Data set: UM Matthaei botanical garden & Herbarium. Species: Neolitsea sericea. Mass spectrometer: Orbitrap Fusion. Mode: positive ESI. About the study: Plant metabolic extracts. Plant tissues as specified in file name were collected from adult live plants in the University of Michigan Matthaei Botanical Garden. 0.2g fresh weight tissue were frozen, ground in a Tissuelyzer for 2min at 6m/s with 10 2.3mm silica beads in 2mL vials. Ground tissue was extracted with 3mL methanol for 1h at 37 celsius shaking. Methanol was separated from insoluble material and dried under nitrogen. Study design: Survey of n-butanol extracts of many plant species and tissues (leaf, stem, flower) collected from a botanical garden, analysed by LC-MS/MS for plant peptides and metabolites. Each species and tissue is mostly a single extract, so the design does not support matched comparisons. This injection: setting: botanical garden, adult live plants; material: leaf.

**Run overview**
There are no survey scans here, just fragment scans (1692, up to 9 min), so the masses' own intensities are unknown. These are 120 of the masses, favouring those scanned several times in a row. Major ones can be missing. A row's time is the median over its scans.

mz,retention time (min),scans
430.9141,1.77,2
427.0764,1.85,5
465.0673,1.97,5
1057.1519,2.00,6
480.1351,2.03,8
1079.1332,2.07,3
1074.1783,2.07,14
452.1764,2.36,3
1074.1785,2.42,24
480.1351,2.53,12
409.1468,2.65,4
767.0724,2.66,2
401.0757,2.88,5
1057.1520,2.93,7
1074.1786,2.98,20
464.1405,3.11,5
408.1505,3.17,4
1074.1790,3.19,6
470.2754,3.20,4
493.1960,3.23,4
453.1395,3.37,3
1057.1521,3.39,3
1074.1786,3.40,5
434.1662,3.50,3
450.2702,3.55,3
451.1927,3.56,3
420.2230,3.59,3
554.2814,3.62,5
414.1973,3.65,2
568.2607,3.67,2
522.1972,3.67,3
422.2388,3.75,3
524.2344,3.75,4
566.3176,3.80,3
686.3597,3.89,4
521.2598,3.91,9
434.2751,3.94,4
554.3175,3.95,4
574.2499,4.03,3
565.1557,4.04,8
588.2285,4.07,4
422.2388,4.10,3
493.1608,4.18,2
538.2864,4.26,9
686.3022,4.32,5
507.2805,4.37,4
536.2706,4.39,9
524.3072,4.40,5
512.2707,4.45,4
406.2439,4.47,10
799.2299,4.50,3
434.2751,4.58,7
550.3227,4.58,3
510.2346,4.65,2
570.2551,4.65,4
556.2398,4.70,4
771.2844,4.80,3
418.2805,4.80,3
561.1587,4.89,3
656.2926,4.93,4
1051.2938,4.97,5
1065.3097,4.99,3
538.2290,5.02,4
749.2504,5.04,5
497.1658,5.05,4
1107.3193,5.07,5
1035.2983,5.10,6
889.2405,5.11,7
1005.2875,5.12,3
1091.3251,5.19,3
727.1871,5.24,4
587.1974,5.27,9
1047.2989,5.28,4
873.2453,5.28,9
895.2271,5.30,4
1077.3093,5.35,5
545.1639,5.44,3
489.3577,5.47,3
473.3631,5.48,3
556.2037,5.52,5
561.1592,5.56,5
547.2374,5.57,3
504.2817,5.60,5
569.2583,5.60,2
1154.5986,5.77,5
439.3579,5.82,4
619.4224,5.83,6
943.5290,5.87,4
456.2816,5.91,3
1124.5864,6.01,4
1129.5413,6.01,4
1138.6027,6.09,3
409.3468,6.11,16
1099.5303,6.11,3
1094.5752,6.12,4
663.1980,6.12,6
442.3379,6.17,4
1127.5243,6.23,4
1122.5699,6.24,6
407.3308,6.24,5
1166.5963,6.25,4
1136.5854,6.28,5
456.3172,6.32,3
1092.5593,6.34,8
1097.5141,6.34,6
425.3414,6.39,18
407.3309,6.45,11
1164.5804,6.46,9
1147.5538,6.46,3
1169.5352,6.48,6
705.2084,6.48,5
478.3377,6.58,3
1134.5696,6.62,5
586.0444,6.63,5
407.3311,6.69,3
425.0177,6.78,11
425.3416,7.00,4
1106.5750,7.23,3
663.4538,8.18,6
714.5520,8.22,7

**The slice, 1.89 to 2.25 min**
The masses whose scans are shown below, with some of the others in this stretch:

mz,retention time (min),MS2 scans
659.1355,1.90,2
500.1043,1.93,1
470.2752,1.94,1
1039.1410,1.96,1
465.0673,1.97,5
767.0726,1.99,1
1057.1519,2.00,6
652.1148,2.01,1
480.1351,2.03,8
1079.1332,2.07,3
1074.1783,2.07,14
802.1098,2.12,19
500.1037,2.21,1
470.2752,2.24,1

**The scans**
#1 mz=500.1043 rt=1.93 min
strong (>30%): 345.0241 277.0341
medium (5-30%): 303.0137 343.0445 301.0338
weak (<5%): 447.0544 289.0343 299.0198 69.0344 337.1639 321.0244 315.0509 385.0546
Ion C20H22NO14+, likely [M+NH4]+ of C20H18O14; structure open. Much of the strong signal is not assigned to this ion.

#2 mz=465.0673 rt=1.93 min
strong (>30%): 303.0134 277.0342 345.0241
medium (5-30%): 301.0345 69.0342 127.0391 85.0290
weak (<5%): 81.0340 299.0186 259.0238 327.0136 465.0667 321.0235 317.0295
Elutes with scan 1, and the two masses fit one molecule, C20H18O14, as [M+NH4]+ there and [M+H-H2O]+ here. So this ion is probably C20H17O13+.
Peak assignments: m/z 69.0342 C4H5O+; m/z 81.0340 C5H5O+; m/z 85.0290 C4H5O2+; m/z 127.0391 C6H7O3+; m/z 277.0342 C13H9O7+; m/z 301.0345 C15H9O7+; m/z 345.0241 C16H9O9+; m/z 465.0667 precursor

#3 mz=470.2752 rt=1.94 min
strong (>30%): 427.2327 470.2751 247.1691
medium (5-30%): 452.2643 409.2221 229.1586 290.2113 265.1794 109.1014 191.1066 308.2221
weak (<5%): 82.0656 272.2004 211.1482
Ion formula C24H40NO8+; adduct and structure open. Confidence 0.99.
Peak assignments: m/z 82.0656 C5H8N+; m/z 109.1014 C8H13+; m/z 191.1066 C12H15O2+; m/z 229.1586 C16H21O+; m/z 247.1691 C16H23O2+; m/z 265.1794 C16H25O3+; m/z 272.2004 C18H26NO+; m/z 290.2113 C18H28NO2+; m/z 308.2221 C18H30NO3+; m/z 409.2221 C22H33O7+ loss of C2H7NO; m/z 427.2327 C22H35O8+ loss of C2H5N; m/z 452.2643 C24H38NO7+ loss of H2O; m/z 470.2751 precursor

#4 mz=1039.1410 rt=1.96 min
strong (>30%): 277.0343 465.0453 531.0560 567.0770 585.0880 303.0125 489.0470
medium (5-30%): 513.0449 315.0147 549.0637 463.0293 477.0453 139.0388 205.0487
Tentatively O=C1OCC2OC(c3c(O)cc(O)c4c3OC(c3ccc(O)c(O)c3)C(O)C4)C3OC(=O)c4cc(O)c(O)c(O)c4-c4c(cc(O)c(O)c4O)C(=O)OC3C2OC(=O)c2cc(O)c(O)c(O)c2-c2c1cc(O)c(O)c2O or a related isomer (C49H36O27, [M+H-H2O]+). Confidence 0.51.
Peak assignments: m/z 139.0388 C7H7O3+; m/z 205.0487 C11H9O4+; m/z 277.0343 C13H9O7+; m/z 465.0453 C23H13O11+; m/z 477.0453 C24H13O11+; m/z 489.0470 C25H13O11+; m/z 585.0880 C27H21O15+

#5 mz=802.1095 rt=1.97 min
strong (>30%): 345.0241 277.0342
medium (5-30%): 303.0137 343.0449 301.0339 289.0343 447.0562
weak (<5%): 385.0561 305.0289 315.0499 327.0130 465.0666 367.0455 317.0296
Ion C34H28NO22+, likely [M+NH4]+ of C34H24O22; structure open. Confidence 0.96.
Chance of each structure for C34H24O22 [M+NH4]+: Pedunculagin, O=C1OCC2OC(O)C3OC(=O)c4cc(O)c(O)c(O)c4-c4c(cc(O)c(O)c4O)C(=O)OC3C2OC(=O)c2cc(O)c(O)c(O)c2-c2c1cc(O)c(O)c2O, p=53%; Casuariin, O=C1OCC(O)C(C2OC(=O)c3cc(O)c(O)c(O)c3-c3c(O)c(O)c(O)c4c3C(=O)OC2C4O)OC(=O)c2cc(O)c(O)c(O)c2-c2c1cc(O)c(O)c2O, p=8%; not listed, p=39%
Peak assignments: m/z 277.0342 C13H9O7+; m/z 289.0343 C14H9O7+; m/z 301.0339 C15H9O7+; m/z 343.0449 C17H11O8+; m/z 345.0241 C16H9O9+; m/z 385.0561 C19H13O9+; m/z 447.0562 C20H15O12+

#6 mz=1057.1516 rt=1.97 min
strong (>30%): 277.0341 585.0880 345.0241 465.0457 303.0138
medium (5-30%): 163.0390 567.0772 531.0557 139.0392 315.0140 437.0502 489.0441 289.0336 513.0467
Elutes with scan 4, and together they fit one molecule, C49H36O27, as [M+H-H2O]+ there and [M+H]+ here. Going by this scan only: Tentatively O=C1OCC(O)C(C2OC(=O)c3cc(O)c(O)c(O)c3-c3c(O)c(O)c(O)c4c3C(=O)OC2C4c2c(O)cc(O)c3c2OC(c2ccc(O)c(O)c2)C(O)C3)OC(=O)c2cc(O)c(O)c(O)c2-c2c1cc(O)c(O)c2O or a related isomer (C49H36O27, [M+H]+). Confidence 0.52.
Chance of each structure for C49H36O27 [M+H]+: O=C1OCC(O)C(C2OC(=O)c3cc(O)c(O)c(O)c3-c3c(O)c(O)c(O)c4c3C(=O)OC2C4c2c(O)cc(O)c3c2OC(c2ccc(O)c(O)c2)C(O)C3)OC(=O)c2cc(O)c(O)c(O)c2-c2c1cc(O)c(O)c2O, p=12%; O=C1OCC(O)C(C2OC(=O)c3cc(O)c(O)c(O)c3-c3c(O)c(O)c(O)c4c3C(=O)OC2C4c2c(O)cc3c(c2O)CC(O)C(c2ccc(O)c(O)c2)O3)OC(=O)c2cc(O)c(O)c(O)c2-c2c1cc(O)c(O)c2O, p=6%; not listed, p=82%
Peak assignments: m/z 139.0392 C7H7O3+; m/z 163.0390 C9H7O3+; m/z 277.0341 C13H9O7+; m/z 289.0336 C14H9O7+; m/z 345.0241 C16H9O9+; m/z 437.0502 C22H13O10+; m/z 465.0457 C23H13O11+; m/z 585.0880 C27H21O15+

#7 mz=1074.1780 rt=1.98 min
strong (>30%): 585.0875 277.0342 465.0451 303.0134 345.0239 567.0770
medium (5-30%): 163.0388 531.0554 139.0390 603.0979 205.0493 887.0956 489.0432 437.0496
Best ion formula, uncertain: C49H40NO27+. Confidence 0.83.
Peak assignments: m/z 139.0390 C7H7O3+; m/z 163.0388 C9H7O3+; m/z 205.0493 C11H9O4+; m/z 277.0342 C13H9O7+; m/z 345.0239 C16H9O9+; m/z 437.0496 C22H13O10+; m/z 465.0451 C23H13O11+; m/z 603.0979 C27H23O16+; m/z 887.0956 C41H27O23+

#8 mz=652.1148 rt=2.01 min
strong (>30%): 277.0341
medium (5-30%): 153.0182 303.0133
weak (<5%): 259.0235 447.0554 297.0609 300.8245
Ion C27H26NO18+, likely [M+NH4]+ of C27H22O18; structure open. Confidence 0.99.
Chance of each structure for C27H22O18 [M+NH4]+: Strictinin, O=C(OC1OC2COC(=O)c3cc(O)c(O)c(O)c3-c3c(cc(O)c(O)c3O)C(=O)OC2C(O)C1O)c1cc(O)c(O)c(O)c1, p=10%; sanguiin h4, O=C(OC1OC(CO)C(O)C2OC(=O)c3cc(O)c(O)c(O)c3-c3c(cc(O)c(O)c3O)C(=O)OC12)c1cc(O)c(O)c(O)c1, p=5%; O=C(OC1C(O)OC2COC(=O)c3cc(O)c(O)c(O)c3-c3c(cc(O)c(O)c3O)C(=O)OC2C1O)c1cc(O)c(O)c(O)c1, p=4%; Hippomannin A, O=CC(OC(=O)c1cc(O)c(O)c(O)c1)C(O)C1OC(=O)c2cc(O)c(O)c(O)c2-c2c(cc(O)c(O)c2O)C(=O)OCC1O, p=4%; not listed, p=77%
Peak assignments: m/z 153.0182 C7H5O4+; m/z 277.0341 C13H9O7+

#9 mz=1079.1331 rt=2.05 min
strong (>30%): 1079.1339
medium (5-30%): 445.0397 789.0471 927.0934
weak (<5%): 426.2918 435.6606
Tentatively O=C1OCC(O)C(C2OC(=O)c3cc(O)c(O)c(O)c3-c3c(O)c(O)c(O)c4c3C(=O)OC2C4c2c(O)cc(O)c3c2OC(c2ccc(O)c(O)c2)C(O)C3)OC(=O)c2cc(O)c(O)c(O)c2-c2c1cc(O)c(O)c2O (C49H36O27, [M+Na]+). Confidence 0.54.
Chance of each structure for C49H36O27 [M+Na]+: O=C1OCC(O)C(C2OC(=O)c3cc(O)c(O)c(O)c3-c3c(O)c(O)c(O)c4c3C(=O)OC2C4c2c(O)cc(O)c3c2OC(c2ccc(O)c(O)c2)C(O)C3)OC(=O)c2cc(O)c(O)c(O)c2-c2c1cc(O)c(O)c2O, p=54%; O=C1OCC(O)C(C2OC(=O)c3cc(O)c(O)c(O)c3-c3c(O)c(O)c(O)c4c3C(=O)OC2C4c2c(O)cc3c(c2O)CC(O)C(c2ccc(O)c(O)c2)O3)OC(=O)c2cc(O)c(O)c(O)c2-c2c1cc(O)c(O)c2O, p=4%; not listed, p=42%
Peak assignments: m/z 445.0397 C20H13O12+; m/z 1079.1339 precursor

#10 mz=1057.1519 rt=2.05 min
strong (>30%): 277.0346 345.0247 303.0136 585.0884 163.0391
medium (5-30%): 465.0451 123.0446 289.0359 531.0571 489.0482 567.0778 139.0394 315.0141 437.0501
Elutes with scan 4, and the two masses fit one molecule, C49H36O27, as [M+H-H2O]+ there and [M+H]+ here. Going by this scan only: Tentatively O=C1OCC(O)C(C2OC(=O)c3cc(O)c(O)c(O)c3-c3c(O)c(O)c(O)c4c3C(=O)OC2C4c2c(O)cc(O)c3c2OC(c2ccc(O)c(O)c2)C(O)C3)OC(=O)c2cc(O)c(O)c(O)c2-c2c1cc(O)c(O)c2O or a related isomer (C49H36O27, [M+H]+). Confidence 0.52. Class: Tannins.
Chance of each structure for C49H36O27 [M+H]+: O=C1OCC(O)C(C2OC(=O)c3cc(O)c(O)c(O)c3-c3c(O)c(O)c(O)c4c3C(=O)OC2C4c2c(O)cc(O)c3c2OC(c2ccc(O)c(O)c2)C(O)C3)OC(=O)c2cc(O)c(O)c(O)c2-c2c1cc(O)c(O)c2O, p=12%; O=C1OCC(O)C(C2OC(=O)c3cc(O)c(O)c(O)c3-c3c(O)c(O)c(O)c4c3C(=O)OC2C4c2c(O)cc3c(c2O)CC(O)C(c2ccc(O)c(O)c2)O3)OC(=O)c2cc(O)c(O)c(O)c2-c2c1cc(O)c(O)c2O, p=6%; not listed, p=82%
Peak assignments: m/z 123.0446 C7H7O2+; m/z 139.0394 C7H7O3+; m/z 163.0391 C9H7O3+; m/z 277.0346 C13H9O7+; m/z 345.0247 C16H9O9+; m/z 437.0501 C22H13O10+; m/z 465.0451 C23H13O11+; m/z 585.0884 C27H21O15+

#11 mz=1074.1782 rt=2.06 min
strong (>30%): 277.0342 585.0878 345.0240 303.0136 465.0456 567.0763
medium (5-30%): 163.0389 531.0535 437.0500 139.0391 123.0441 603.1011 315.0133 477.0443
Elutes with scan 9, and together they fit one molecule, C49H36O27, as [M+Na]+ there and [M+NH4]+ here. Tentatively O=C1OCC(O)C(C2OC(=O)c3cc(O)c(O)c(O)c3-c3c(O)c(O)c(O)c4c3C(=O)OC2C4c2c(O)cc(O)c3c2OC(c2ccc(O)c(O)c2)C(O)C3)OC(=O)c2cc(O)c(O)c(O)c2-c2c1cc(O)c(O)c2O or a related isomer (C49H36O27, [M+NH4]+). Confidence 0.51.
Chance of each structure for C49H36O27 [M+NH4]+: O=C1OCC(O)C(C2OC(=O)c3cc(O)c(O)c(O)c3-c3c(O)c(O)c(O)c4c3C(=O)OC2C4c2c(O)cc(O)c3c2OC(c2ccc(O)c(O)c2)C(O)C3)OC(=O)c2cc(O)c(O)c(O)c2-c2c1cc(O)c(O)c2O, p=19%; O=C1OCC(O)C(C2OC(=O)c3cc(O)c(O)c(O)c3-c3c(O)c(O)c(O)c4c3C(=O)OC2C4c2c(O)cc3c(c2O)CC(O)C(c2ccc(O)c(O)c2)O3)OC(=O)c2cc(O)c(O)c(O)c2-c2c1cc(O)c(O)c2O, p=3%; not listed, p=78%
Peak assignments: m/z 123.0441 C7H7O2+; m/z 139.0391 C7H7O3+; m/z 163.0389 C9H7O3+; m/z 277.0342 C13H9O7+; m/z 345.0240 C16H9O9+; m/z 437.0500 C22H13O10+; m/z 465.0456 C23H13O11+; m/z 603.1011 C30H21NO13+•

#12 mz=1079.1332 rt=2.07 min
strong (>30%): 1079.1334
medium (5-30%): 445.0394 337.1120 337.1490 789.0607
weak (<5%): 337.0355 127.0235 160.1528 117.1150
Best ion formula, uncertain: C49H36NaO27+. A better scan would help confirm this.

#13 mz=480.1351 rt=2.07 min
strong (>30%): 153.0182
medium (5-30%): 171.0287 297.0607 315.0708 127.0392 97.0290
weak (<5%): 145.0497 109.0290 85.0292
Ion formula C18H26NO14+; adduct and structure open. Confidence 0.97.
Peak assignments: m/z 97.0290 C5H5O2+; m/z 127.0392 C6H7O3+; m/z 153.0182 C7H5O4+; m/z 171.0287 C7H7O5+; m/z 297.0607 C13H13O8+; m/z 315.0708 C13H15O9+

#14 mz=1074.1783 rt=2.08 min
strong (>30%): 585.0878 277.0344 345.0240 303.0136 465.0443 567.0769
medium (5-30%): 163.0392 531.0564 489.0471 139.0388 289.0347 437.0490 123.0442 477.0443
Elutes with scan 9, and the two masses fit one molecule, C49H36O27, as [M+Na]+ there and [M+NH4]+ here. That would make the ion C49H40NO27+.
Peak assignments: m/z 123.0442 C7H7O2+; m/z 139.0388 C7H7O3+; m/z 163.0392 C9H7O3+; m/z 277.0344 C13H9O7+; m/z 289.0347 C14H9O7+; m/z 345.0240 C16H9O9+; m/z 489.0471 C25H13O11+

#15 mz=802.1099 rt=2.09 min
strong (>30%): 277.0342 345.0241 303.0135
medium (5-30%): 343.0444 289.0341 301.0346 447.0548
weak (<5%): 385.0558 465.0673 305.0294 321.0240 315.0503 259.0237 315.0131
Ion C34H28NO22+, likely [M+NH4]+ of C34H24O22; structure open. Confidence 0.99.
Chance of each structure for C34H24O22 [M+NH4]+: Pedunculagin, O=C1OCC2OC(O)C3OC(=O)c4cc(O)c(O)c(O)c4-c4c(cc(O)c(O)c4O)C(=O)OC3C2OC(=O)c2cc(O)c(O)c(O)c2-c2c1cc(O)c(O)c2O, p=53%; Casuariin, O=C1OCC(O)C(C2OC(=O)c3cc(O)c(O)c(O)c3-c3c(O)c(O)c(O)c4c3C(=O)OC2C4O)OC(=O)c2cc(O)c(O)c(O)c2-c2c1cc(O)c(O)c2O, p=8%; not listed, p=39%
Peak assignments: m/z 277.0342 C13H9O7+; m/z 289.0341 C14H9O7+; m/z 301.0346 C15H9O7+; m/z 343.0444 C17H11O8+; m/z 345.0241 C16H9O9+; m/z 385.0558 C19H13O9+; m/z 447.0548 C20H15O12+

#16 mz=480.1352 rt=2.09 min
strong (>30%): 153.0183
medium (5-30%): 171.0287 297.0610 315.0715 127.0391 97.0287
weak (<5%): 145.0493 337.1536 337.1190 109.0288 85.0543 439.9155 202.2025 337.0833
Ion C18H26NO14+, likely [M+NH4]+ of C18H22O14; structure open. Confidence 0.91.
Peak assignments: m/z 97.0287 C5H5O2+; m/z 127.0391 C6H7O3+; m/z 145.0493 C6H9O4+; m/z 153.0183 C7H5O4+; m/z 171.0287 C7H7O5+; m/z 297.0610 C13H13O8+; m/z 315.0715 C13H15O9+

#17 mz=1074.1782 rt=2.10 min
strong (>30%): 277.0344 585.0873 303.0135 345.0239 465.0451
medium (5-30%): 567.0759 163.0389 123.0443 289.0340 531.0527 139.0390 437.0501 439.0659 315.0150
Appears at about the same time as scan 9, and together they fit one molecule, C49H36O27, as [M+Na]+ there and [M+NH4]+ here. Tentatively O=C1OCC(O)C(C2OC(=O)c3cc(O)c(O)c(O)c3-c3c(O)c(O)c(O)c4c3C(=O)OC2C4c2c(O)cc(O)c3c2OC(c2ccc(O)c(O)c2)C(O)C3)OC(=O)c2cc(O)c(O)c(O)c2-c2c1cc(O)c(O)c2O or a related isomer (C49H36O27, [M+NH4]+). Confidence 0.51. Class: Tannins.
Chance of each structure for C49H36O27 [M+NH4]+: O=C1OCC(O)C(C2OC(=O)c3cc(O)c(O)c(O)c3-c3c(O)c(O)c(O)c4c3C(=O)OC2C4c2c(O)cc(O)c3c2OC(c2ccc(O)c(O)c2)C(O)C3)OC(=O)c2cc(O)c(O)c(O)c2-c2c1cc(O)c(O)c2O, p=19%; O=C1OCC(O)C(C2OC(=O)c3cc(O)c(O)c(O)c3-c3c(O)c(O)c(O)c4c3C(=O)OC2C4c2c(O)cc3c(c2O)CC(O)C(c2ccc(O)c(O)c2)O3)OC(=O)c2cc(O)c(O)c(O)c2-c2c1cc(O)c(O)c2O, p=3%; not listed, p=78%
Peak assignments: m/z 123.0443 C7H7O2+; m/z 139.0390 C7H7O3+; m/z 163.0389 C9H7O3+; m/z 277.0344 C13H9O7+; m/z 289.0340 C14H9O7+; m/z 345.0239 C16H9O9+; m/z 437.0501 C22H13O10+; m/z 439.0659 C22H15O10+; m/z 465.0451 C23H13O11+

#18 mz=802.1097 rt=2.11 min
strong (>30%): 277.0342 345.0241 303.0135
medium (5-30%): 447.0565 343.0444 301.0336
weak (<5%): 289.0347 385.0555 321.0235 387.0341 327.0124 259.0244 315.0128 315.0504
Ion C34H28NO22+, likely [M+NH4]+ of C34H24O22; structure open. Confidence 0.99.
Chance of each structure for C34H24O22 [M+NH4]+: Pedunculagin, O=C1OCC2OC(O)C3OC(=O)c4cc(O)c(O)c(O)c4-c4c(cc(O)c(O)c4O)C(=O)OC3C2OC(=O)c2cc(O)c(O)c(O)c2-c2c1cc(O)c(O)c2O, p=53%; Casuariin, O=C1OCC(O)C(C2OC(=O)c3cc(O)c(O)c(O)c3-c3c(O)c(O)c(O)c4c3C(=O)OC2C4O)OC(=O)c2cc(O)c(O)c(O)c2-c2c1cc(O)c(O)c2O, p=8%; not listed, p=39%
Peak assignments: m/z 277.0342 C13H9O7+; m/z 289.0347 C14H9O7+; m/z 301.0336 C15H9O7+; m/z 343.0444 C17H11O8+; m/z 345.0241 C16H9O9+; m/z 385.0555 C19H13O9+; m/z 447.0565 C20H15O12+

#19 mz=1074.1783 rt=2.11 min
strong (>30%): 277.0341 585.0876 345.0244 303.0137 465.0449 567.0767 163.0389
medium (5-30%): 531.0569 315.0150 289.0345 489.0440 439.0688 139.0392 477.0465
Appears at about the same time as scan 9, and the two masses fit one molecule, C49H36O27, as [M+Na]+ there and [M+NH4]+ here. Tentatively O=C1OCC(O)C(C2OC(=O)c3cc(O)c(O)c(O)c3-c3c(O)c(O)c(O)c4c3C(=O)OC2C4c2c(O)cc(O)c3c2OC(c2ccc(O)c(O)c2)C(O)C3)OC(=O)c2cc(O)c(O)c(O)c2-c2c1cc(O)c(O)c2O or a related isomer (C49H36O27, [M+NH4]+). Confidence 0.51.
Chance of each structure for C49H36O27 [M+NH4]+: O=C1OCC(O)C(C2OC(=O)c3cc(O)c(O)c(O)c3-c3c(O)c(O)c(O)c4c3C(=O)OC2C4c2c(O)cc(O)c3c2OC(c2ccc(O)c(O)c2)C(O)C3)OC(=O)c2cc(O)c(O)c(O)c2-c2c1cc(O)c(O)c2O, p=19%; O=C1OCC(O)C(C2OC(=O)c3cc(O)c(O)c(O)c3-c3c(O)c(O)c(O)c4c3C(=O)OC2C4c2c(O)cc3c(c2O)CC(O)C(c2ccc(O)c(O)c2)O3)OC(=O)c2cc(O)c(O)c(O)c2-c2c1cc(O)c(O)c2O, p=3%; not listed, p=78%
Peak assignments: m/z 139.0392 C7H7O3+; m/z 163.0389 C9H7O3+; m/z 277.0341 C13H9O7+; m/z 289.0345 C14H9O7+; m/z 345.0244 C16H9O9+; m/z 439.0688 C25H13NO7+•; m/z 465.0449 C23H13O11+; m/z 477.0465 C24H13O11+

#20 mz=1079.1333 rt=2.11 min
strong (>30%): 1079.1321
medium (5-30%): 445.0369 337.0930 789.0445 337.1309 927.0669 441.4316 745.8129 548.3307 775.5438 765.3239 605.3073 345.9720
Best ion formula, uncertain: C49H36NaO27+. Confidence 0.51.
Chance of each structure for C49H36O27 [M+Na]+: O=C1OCC(O)C(C2OC(=O)c3cc(O)c(O)c(O)c3-c3c(O)c(O)c(O)c4c3C(=O)OC2C4c2c(O)cc(O)c3c2OC(c2ccc(O)c(O)c2)C(O)C3)OC(=O)c2cc(O)c(O)c(O)c2-c2c1cc(O)c(O)c2O, p=22%; not listed, p=78%
Peak assignments: m/z 337.0930 C16H17O8+; m/z 445.0369 C18H14NaO12+; m/z 789.0445 C32H21O24+; m/z 1079.1321 precursor

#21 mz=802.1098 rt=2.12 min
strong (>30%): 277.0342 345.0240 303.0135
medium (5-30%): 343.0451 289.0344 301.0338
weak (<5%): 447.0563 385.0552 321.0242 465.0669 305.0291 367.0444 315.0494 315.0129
Ion C34H28NO22+, likely [M+NH4]+ of C34H24O22; structure open. Confidence 0.99.
Chance of each structure for C34H24O22 [M+NH4]+: Pedunculagin, O=C1OCC2OC(O)C3OC(=O)c4cc(O)c(O)c(O)c4-c4c(cc(O)c(O)c4O)C(=O)OC3C2OC(=O)c2cc(O)c(O)c(O)c2-c2c1cc(O)c(O)c2O, p=53%; Casuariin, O=C1OCC(O)C(C2OC(=O)c3cc(O)c(O)c(O)c3-c3c(O)c(O)c(O)c4c3C(=O)OC2C4O)OC(=O)c2cc(O)c(O)c(O)c2-c2c1cc(O)c(O)c2O, p=8%; not listed, p=39%
Peak assignments: m/z 277.0342 C13H9O7+; m/z 289.0344 C14H9O7+; m/z 301.0338 C15H9O7+; m/z 321.0242 C14H9O9+; m/z 343.0451 C17H11O8+; m/z 345.0240 C16H9O9+; m/z 385.0552 C19H13O9+; m/z 447.0563 C20H15O12+

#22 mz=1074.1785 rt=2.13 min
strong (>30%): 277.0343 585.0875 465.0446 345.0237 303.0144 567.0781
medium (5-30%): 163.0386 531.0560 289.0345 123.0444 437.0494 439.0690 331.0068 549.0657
Elutes with scan 9, and the two masses fit one molecule, C49H36O27, as [M+Na]+ there and [M+NH4]+ here. That would make the ion C49H40NO27+.
Peak assignments: m/z 123.0444 C7H7O2+; m/z 163.0386 C9H7O3+; m/z 277.0343 C13H9O7+; m/z 289.0345 C14H9O7+; m/z 345.0237 C16H9O9+; m/z 437.0494 C22H13O10+; m/z 439.0690 C25H13NO7+•

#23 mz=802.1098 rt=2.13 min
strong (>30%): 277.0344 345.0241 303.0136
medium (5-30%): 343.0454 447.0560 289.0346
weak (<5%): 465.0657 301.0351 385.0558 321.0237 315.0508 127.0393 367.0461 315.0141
Ion C34H28NO22+, likely [M+NH4]+ of C34H24O22; structure open. Confidence 0.99. Class: Tannins.
Chance of each structure for C34H24O22 [M+NH4]+: Pedunculagin, O=C1OCC2OC(O)C3OC(=O)c4cc(O)c(O)c(O)c4-c4c(cc(O)c(O)c4O)C(=O)OC3C2OC(=O)c2cc(O)c(O)c(O)c2-c2c1cc(O)c(O)c2O, p=53%; Casuariin, O=C1OCC(O)C(C2OC(=O)c3cc(O)c(O)c(O)c3-c3c(O)c(O)c(O)c4c3C(=O)OC2C4O)OC(=O)c2cc(O)c(O)c(O)c2-c2c1cc(O)c(O)c2O, p=8%; not listed, p=39%
Peak assignments: m/z 277.0344 C13H9O7+; m/z 289.0346 C14H9O7+; m/z 343.0454 C17H11O8+; m/z 345.0241 C16H9O9+; m/z 447.0560 C20H15O12+; m/z 465.0657 C20H17O13+

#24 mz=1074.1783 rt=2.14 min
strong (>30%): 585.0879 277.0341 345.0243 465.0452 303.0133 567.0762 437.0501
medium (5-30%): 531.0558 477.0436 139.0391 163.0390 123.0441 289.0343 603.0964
Appears at about the same time as scan 9, and together they fit one molecule, C49H36O27, as [M+Na]+ there and [M+NH4]+ here. So this ion is probably C49H40NO27+.
Peak assignments: m/z 123.0441 C7H7O2+; m/z 139.0391 C7H7O3+; m/z 163.0390 C9H7O3+; m/z 277.0341 C13H9O7+; m/z 289.0343 C14H9O7+; m/z 345.0243 C16H9O9+; m/z 437.0501 C22H13O10+; m/z 465.0452 C23H13O11+

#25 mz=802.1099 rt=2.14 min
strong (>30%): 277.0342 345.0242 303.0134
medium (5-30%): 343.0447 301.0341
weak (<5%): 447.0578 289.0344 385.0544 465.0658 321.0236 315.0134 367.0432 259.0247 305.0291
Ion C34H28NO22+, likely [M+NH4]+ of C34H24O22; structure open. Confidence 0.99.
Chance of each structure for C34H24O22 [M+NH4]+: Pedunculagin, O=C1OCC2OC(O)C3OC(=O)c4cc(O)c(O)c(O)c4-c4c(cc(O)c(O)c4O)C(=O)OC3C2OC(=O)c2cc(O)c(O)c(O)c2-c2c1cc(O)c(O)c2O, p=53%; Casuariin, O=C1OCC(O)C(C2OC(=O)c3cc(O)c(O)c(O)c3-c3c(O)c(O)c(O)c4c3C(=O)OC2C4O)OC(=O)c2cc(O)c(O)c(O)c2-c2c1cc(O)c(O)c2O, p=8%; not listed, p=39%
Peak assignments: m/z 277.0342 C13H9O7+; m/z 289.0344 C14H9O7+; m/z 301.0341 C15H9O7+; m/z 343.0447 C17H11O8+; m/z 345.0242 C16H9O9+

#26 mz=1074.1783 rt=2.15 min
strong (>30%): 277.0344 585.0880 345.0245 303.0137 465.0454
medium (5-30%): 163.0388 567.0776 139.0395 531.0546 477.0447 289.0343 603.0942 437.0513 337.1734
Comes out with scan 9, and the two masses fit one molecule, C49H36O27, as [M+Na]+ there and [M+NH4]+ here. Tentatively O=C1OCC(O)C(C2OC(=O)c3cc(O)c(O)c(O)c3-c3c(O)c(O)c(O)c4c3C(=O)OC2C4c2c(O)cc(O)c3c2OC(c2ccc(O)c(O)c2)C(O)C3)OC(=O)c2cc(O)c(O)c(O)c2-c2c1cc(O)c(O)c2O or a related isomer (C49H36O27, [M+NH4]+). Confidence 0.51. Class: Tannins.
Chance of each structure for C49H36O27 [M+NH4]+: O=C1OCC(O)C(C2OC(=O)c3cc(O)c(O)c(O)c3-c3c(O)c(O)c(O)c4c3C(=O)OC2C4c2c(O)cc(O)c3c2OC(c2ccc(O)c(O)c2)C(O)C3)OC(=O)c2cc(O)c(O)c(O)c2-c2c1cc(O)c(O)c2O, p=19%; O=C1OCC(O)C(C2OC(=O)c3cc(O)c(O)c(O)c3-c3c(O)c(O)c(O)c4c3C(=O)OC2C4c2c(O)cc3c(c2O)CC(O)C(c2ccc(O)c(O)c2)O3)OC(=O)c2cc(O)c(O)c(O)c2-c2c1cc(O)c(O)c2O, p=3%; not listed, p=78%
Peak assignments: m/z 139.0395 C7H7O3+; m/z 163.0388 C9H7O3+; m/z 277.0344 C13H9O7+; m/z 289.0343 C14H9O7+; m/z 345.0245 C16H9O9+; m/z 437.0513 C22H13O10+; m/z 465.0454 C23H13O11+; m/z 603.0942 C34H19O11+

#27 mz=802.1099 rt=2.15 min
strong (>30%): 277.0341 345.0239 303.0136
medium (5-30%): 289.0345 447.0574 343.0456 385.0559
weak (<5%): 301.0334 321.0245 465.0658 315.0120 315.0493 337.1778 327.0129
Ion C34H28NO22+, likely [M+NH4]+ of C34H24O22; structure open. Confidence 0.99.
Chance of each structure for C34H24O22 [M+NH4]+: Pedunculagin, O=C1OCC2OC(O)C3OC(=O)c4cc(O)c(O)c(O)c4-c4c(cc(O)c(O)c4O)C(=O)OC3C2OC(=O)c2cc(O)c(O)c(O)c2-c2c1cc(O)c(O)c2O, p=53%; Casuariin, O=C1OCC(O)C(C2OC(=O)c3cc(O)c(O)c(O)c3-c3c(O)c(O)c(O)c4c3C(=O)OC2C4O)OC(=O)c2cc(O)c(O)c(O)c2-c2c1cc(O)c(O)c2O, p=8%; not listed, p=39%
Peak assignments: m/z 277.0341 C13H9O7+; m/z 289.0345 C14H9O7+; m/z 343.0456 C17H11O8+; m/z 345.0239 C16H9O9+; m/z 385.0559 C19H13O9+; m/z 447.0574 C20H15O12+

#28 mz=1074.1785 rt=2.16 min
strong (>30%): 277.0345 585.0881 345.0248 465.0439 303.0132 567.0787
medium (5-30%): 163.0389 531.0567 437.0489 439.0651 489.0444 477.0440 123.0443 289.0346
Comes out with scan 9, and together they fit one molecule, C49H36O27, as [M+Na]+ there and [M+NH4]+ here. The ion is then C49H40NO27+.
Peak assignments: m/z 123.0443 C7H7O2+; m/z 163.0389 C9H7O3+; m/z 277.0345 C13H9O7+; m/z 289.0346 C14H9O7+; m/z 345.0248 C16H9O9+; m/z 439.0651 C22H15O10+

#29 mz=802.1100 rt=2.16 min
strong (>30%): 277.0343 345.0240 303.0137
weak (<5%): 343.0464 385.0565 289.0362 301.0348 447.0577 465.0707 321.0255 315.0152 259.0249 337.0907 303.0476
Ion C34H28NO22+, likely [M+NH4]+ of C34H24O22; structure open. Confidence 0.99.
Chance of each structure for C34H24O22 [M+NH4]+: Pedunculagin, O=C1OCC2OC(O)C3OC(=O)c4cc(O)c(O)c(O)c4-c4c(cc(O)c(O)c4O)C(=O)OC3C2OC(=O)c2cc(O)c(O)c(O)c2-c2c1cc(O)c(O)c2O, p=53%; Casuariin, O=C1OCC(O)C(C2OC(=O)c3cc(O)c(O)c(O)c3-c3c(O)c(O)c(O)c4c3C(=O)OC2C4O)OC(=O)c2cc(O)c(O)c(O)c2-c2c1cc(O)c(O)c2O, p=8%; not listed, p=39%
Peak assignments: m/z 277.0343 C13H9O7+; m/z 345.0240 C16H9O9+; m/z 385.0565 C19H13O9+

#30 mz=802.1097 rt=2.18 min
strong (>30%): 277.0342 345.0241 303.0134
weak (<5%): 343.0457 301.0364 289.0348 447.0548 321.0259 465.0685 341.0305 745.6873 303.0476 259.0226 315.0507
Ion C34H28NO22+, likely [M+NH4]+ of C34H24O22; structure open. Confidence 0.98. Class: Tannins.
Chance of each structure for C34H24O22 [M+NH4]+: Pedunculagin, O=C1OCC2OC(O)C3OC(=O)c4cc(O)c(O)c(O)c4-c4c(cc(O)c(O)c4O)C(=O)OC3C2OC(=O)c2cc(O)c(O)c(O)c2-c2c1cc(O)c(O)c2O, p=53%; Casuariin, O=C1OCC(O)C(C2OC(=O)c3cc(O)c(O)c(O)c3-c3c(O)c(O)c(O)c4c3C(=O)OC2C4O)OC(=O)c2cc(O)c(O)c(O)c2-c2c1cc(O)c(O)c2O, p=8%; not listed, p=39%
Peak assignments: m/z 277.0342 C13H9O7+; m/z 343.0457 C17H11O8+; m/z 345.0241 C16H9O9+

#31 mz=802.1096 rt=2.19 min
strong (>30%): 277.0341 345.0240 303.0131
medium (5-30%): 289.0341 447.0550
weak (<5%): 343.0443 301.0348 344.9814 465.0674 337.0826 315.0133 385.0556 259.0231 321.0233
Ion C34H28NO22+, likely [M+NH4]+ of C34H24O22; structure open. Confidence 0.99.
Chance of each structure for C34H24O22 [M+NH4]+: Pedunculagin, O=C1OCC2OC(O)C3OC(=O)c4cc(O)c(O)c(O)c4-c4c(cc(O)c(O)c4O)C(=O)OC3C2OC(=O)c2cc(O)c(O)c(O)c2-c2c1cc(O)c(O)c2O, p=53%; Casuariin, O=C1OCC(O)C(C2OC(=O)c3cc(O)c(O)c(O)c3-c3c(O)c(O)c(O)c4c3C(=O)OC2C4O)OC(=O)c2cc(O)c(O)c(O)c2-c2c1cc(O)c(O)c2O, p=8%; not listed, p=39%
Peak assignments: m/z 277.0341 C13H9O7+; m/z 289.0341 C14H9O7+; m/z 343.0443 C17H11O8+; m/z 345.0240 C16H9O9+; m/z 447.0550 C20H15O12+

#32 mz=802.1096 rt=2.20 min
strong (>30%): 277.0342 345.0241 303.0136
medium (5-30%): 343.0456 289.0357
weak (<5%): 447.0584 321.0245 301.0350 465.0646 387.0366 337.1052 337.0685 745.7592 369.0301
Ion C34H28NO22+, likely [M+NH4]+ of C34H24O22; structure open. Confidence 0.99.
Chance of each structure for C34H24O22 [M+NH4]+: Pedunculagin, O=C1OCC2OC(O)C3OC(=O)c4cc(O)c(O)c(O)c4-c4c(cc(O)c(O)c4O)C(=O)OC3C2OC(=O)c2cc(O)c(O)c(O)c2-c2c1cc(O)c(O)c2O, p=53%; Casuariin, O=C1OCC(O)C(C2OC(=O)c3cc(O)c(O)c(O)c3-c3c(O)c(O)c(O)c4c3C(=O)OC2C4O)OC(=O)c2cc(O)c(O)c(O)c2-c2c1cc(O)c(O)c2O, p=8%; not listed, p=39%
Peak assignments: m/z 277.0342 C13H9O7+; m/z 343.0456 C17H11O8+; m/z 345.0241 C16H9O9+

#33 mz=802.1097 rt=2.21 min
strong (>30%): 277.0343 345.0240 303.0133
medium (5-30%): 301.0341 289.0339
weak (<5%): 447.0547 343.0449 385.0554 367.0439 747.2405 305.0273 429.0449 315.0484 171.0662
Ion C34H28NO22+, likely [M+NH4]+ of C34H24O22; structure open. Confidence 0.98.
Chance of each structure for C34H24O22 [M+NH4]+: Pedunculagin, O=C1OCC2OC(O)C3OC(=O)c4cc(O)c(O)c(O)c4-c4c(cc(O)c(O)c4O)C(=O)OC3C2OC(=O)c2cc(O)c(O)c(O)c2-c2c1cc(O)c(O)c2O, p=53%; Casuariin, O=C1OCC(O)C(C2OC(=O)c3cc(O)c(O)c(O)c3-c3c(O)c(O)c(O)c4c3C(=O)OC2C4O)OC(=O)c2cc(O)c(O)c(O)c2-c2c1cc(O)c(O)c2O, p=8%; not listed, p=39%
Peak assignments: m/z 277.0343 C13H9O7+; m/z 289.0339 C14H9O7+; m/z 301.0341 C15H9O7+; m/z 343.0449 C17H11O8+; m/z 345.0240 C16H9O9+

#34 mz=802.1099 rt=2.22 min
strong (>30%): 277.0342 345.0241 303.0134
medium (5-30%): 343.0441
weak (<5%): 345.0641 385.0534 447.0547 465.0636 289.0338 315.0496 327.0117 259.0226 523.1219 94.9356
Ion C34H28NO22+, likely [M+NH4]+ of C34H24O22; structure open. Confidence 0.99. Class: Tannins.
Chance of each structure for C34H24O22 [M+NH4]+: Pedunculagin, O=C1OCC2OC(O)C3OC(=O)c4cc(O)c(O)c(O)c4-c4c(cc(O)c(O)c4O)C(=O)OC3C2OC(=O)c2cc(O)c(O)c(O)c2-c2c1cc(O)c(O)c2O, p=53%; Casuariin, O=C1OCC(O)C(C2OC(=O)c3cc(O)c(O)c(O)c3-c3c(O)c(O)c(O)c4c3C(=O)OC2C4O)OC(=O)c2cc(O)c(O)c(O)c2-c2c1cc(O)c(O)c2O, p=8%; not listed, p=39%
Peak assignments: m/z 277.0342 C13H9O7+; m/z 343.0441 C17H11O8+; m/z 345.0241 C16H9O9+; m/z 447.0547 C20H15O12+

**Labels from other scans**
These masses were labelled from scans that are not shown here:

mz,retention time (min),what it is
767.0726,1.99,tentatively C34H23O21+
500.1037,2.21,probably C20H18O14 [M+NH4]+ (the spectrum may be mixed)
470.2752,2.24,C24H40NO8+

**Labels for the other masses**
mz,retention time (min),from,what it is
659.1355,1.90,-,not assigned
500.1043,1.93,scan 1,probably C20H18O14 [M+NH4]+ (the spectrum may be mixed)
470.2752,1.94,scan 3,C24H40NO8+
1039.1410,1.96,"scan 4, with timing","tentatively O=C1OCC2OC(c3c(O)cc(O)c4c3OC(c3ccc(O)c(O)c3)C(O)C4)C3OC(=O)c4cc(O)c(O)c(O)c4-c4c(cc(O)c(O)c4O)C(=O)OC3C2OC(=O)c2cc(O)c(O)c(O)c2-c2c1cc(O)c(O)c2O or an isomer, C49H36O27 [M+H-H2O]+, though it may just be [M+H-H2O]+ of the molecule that gives 1057.1519 (C49H36O27)"
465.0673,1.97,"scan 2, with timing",probably [M+H-H2O]+ of the molecule that gives 500.1043 (C20H18O14)
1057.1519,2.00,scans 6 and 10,"tentatively O=C1OCC(O)C(C2OC(=O)c3cc(O)c(O)c(O)c3-c3c(O)c(O)c(O)c4c3C(=O)OC2C4c2c(O)cc(O)c3c2OC(c2ccc(O)c(O)c2)C(O)C3)OC(=O)c2cc(O)c(O)c(O)c2-c2c1cc(O)c(O)c2O or an isomer, C49H36O27 [M+H]+"
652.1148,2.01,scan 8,probably C27H22O18 [M+NH4]+
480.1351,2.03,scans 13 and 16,probably C18H22O14 [M+NH4]+
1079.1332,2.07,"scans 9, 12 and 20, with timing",probably [M+Na]+ of the molecule that gives 1057.1519 (C49H36O27)
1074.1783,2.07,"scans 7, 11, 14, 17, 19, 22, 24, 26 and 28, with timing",probably [M+NH4]+ of the molecule that gives 1057.1519 (C49H36O27)
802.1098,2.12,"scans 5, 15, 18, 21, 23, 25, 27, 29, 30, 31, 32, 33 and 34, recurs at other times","probably C34H24O22 [M+NH4]+ (perhaps background, or a peak's tail)"

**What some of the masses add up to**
- At 1.93 min, 2 masses probably come from one molecule, C20H18O14: 500.1043 [M+NH4]+ and 465.0673 [M+H-H2O]+.
- At 2.00 min, 3 masses probably come from one molecule, tentatively O=C1OCC(O)C(C2OC(=O)c3cc(O)c(O)c(O)c3-c3c(O)c(O)c(O)c4c3C(=O)OC2C4c2c(O)cc(O)c3c2OC(c2ccc(O)c(O)c2)C(O)C3)OC(=O)c2cc(O)c(O)c(O)c2-c2c1cc(O)c(O)c2O or an isomer (C49H36O27): 1057.1519 [M+H]+, 1079.1332 [M+Na]+ and 1074.1783 [M+NH4]+.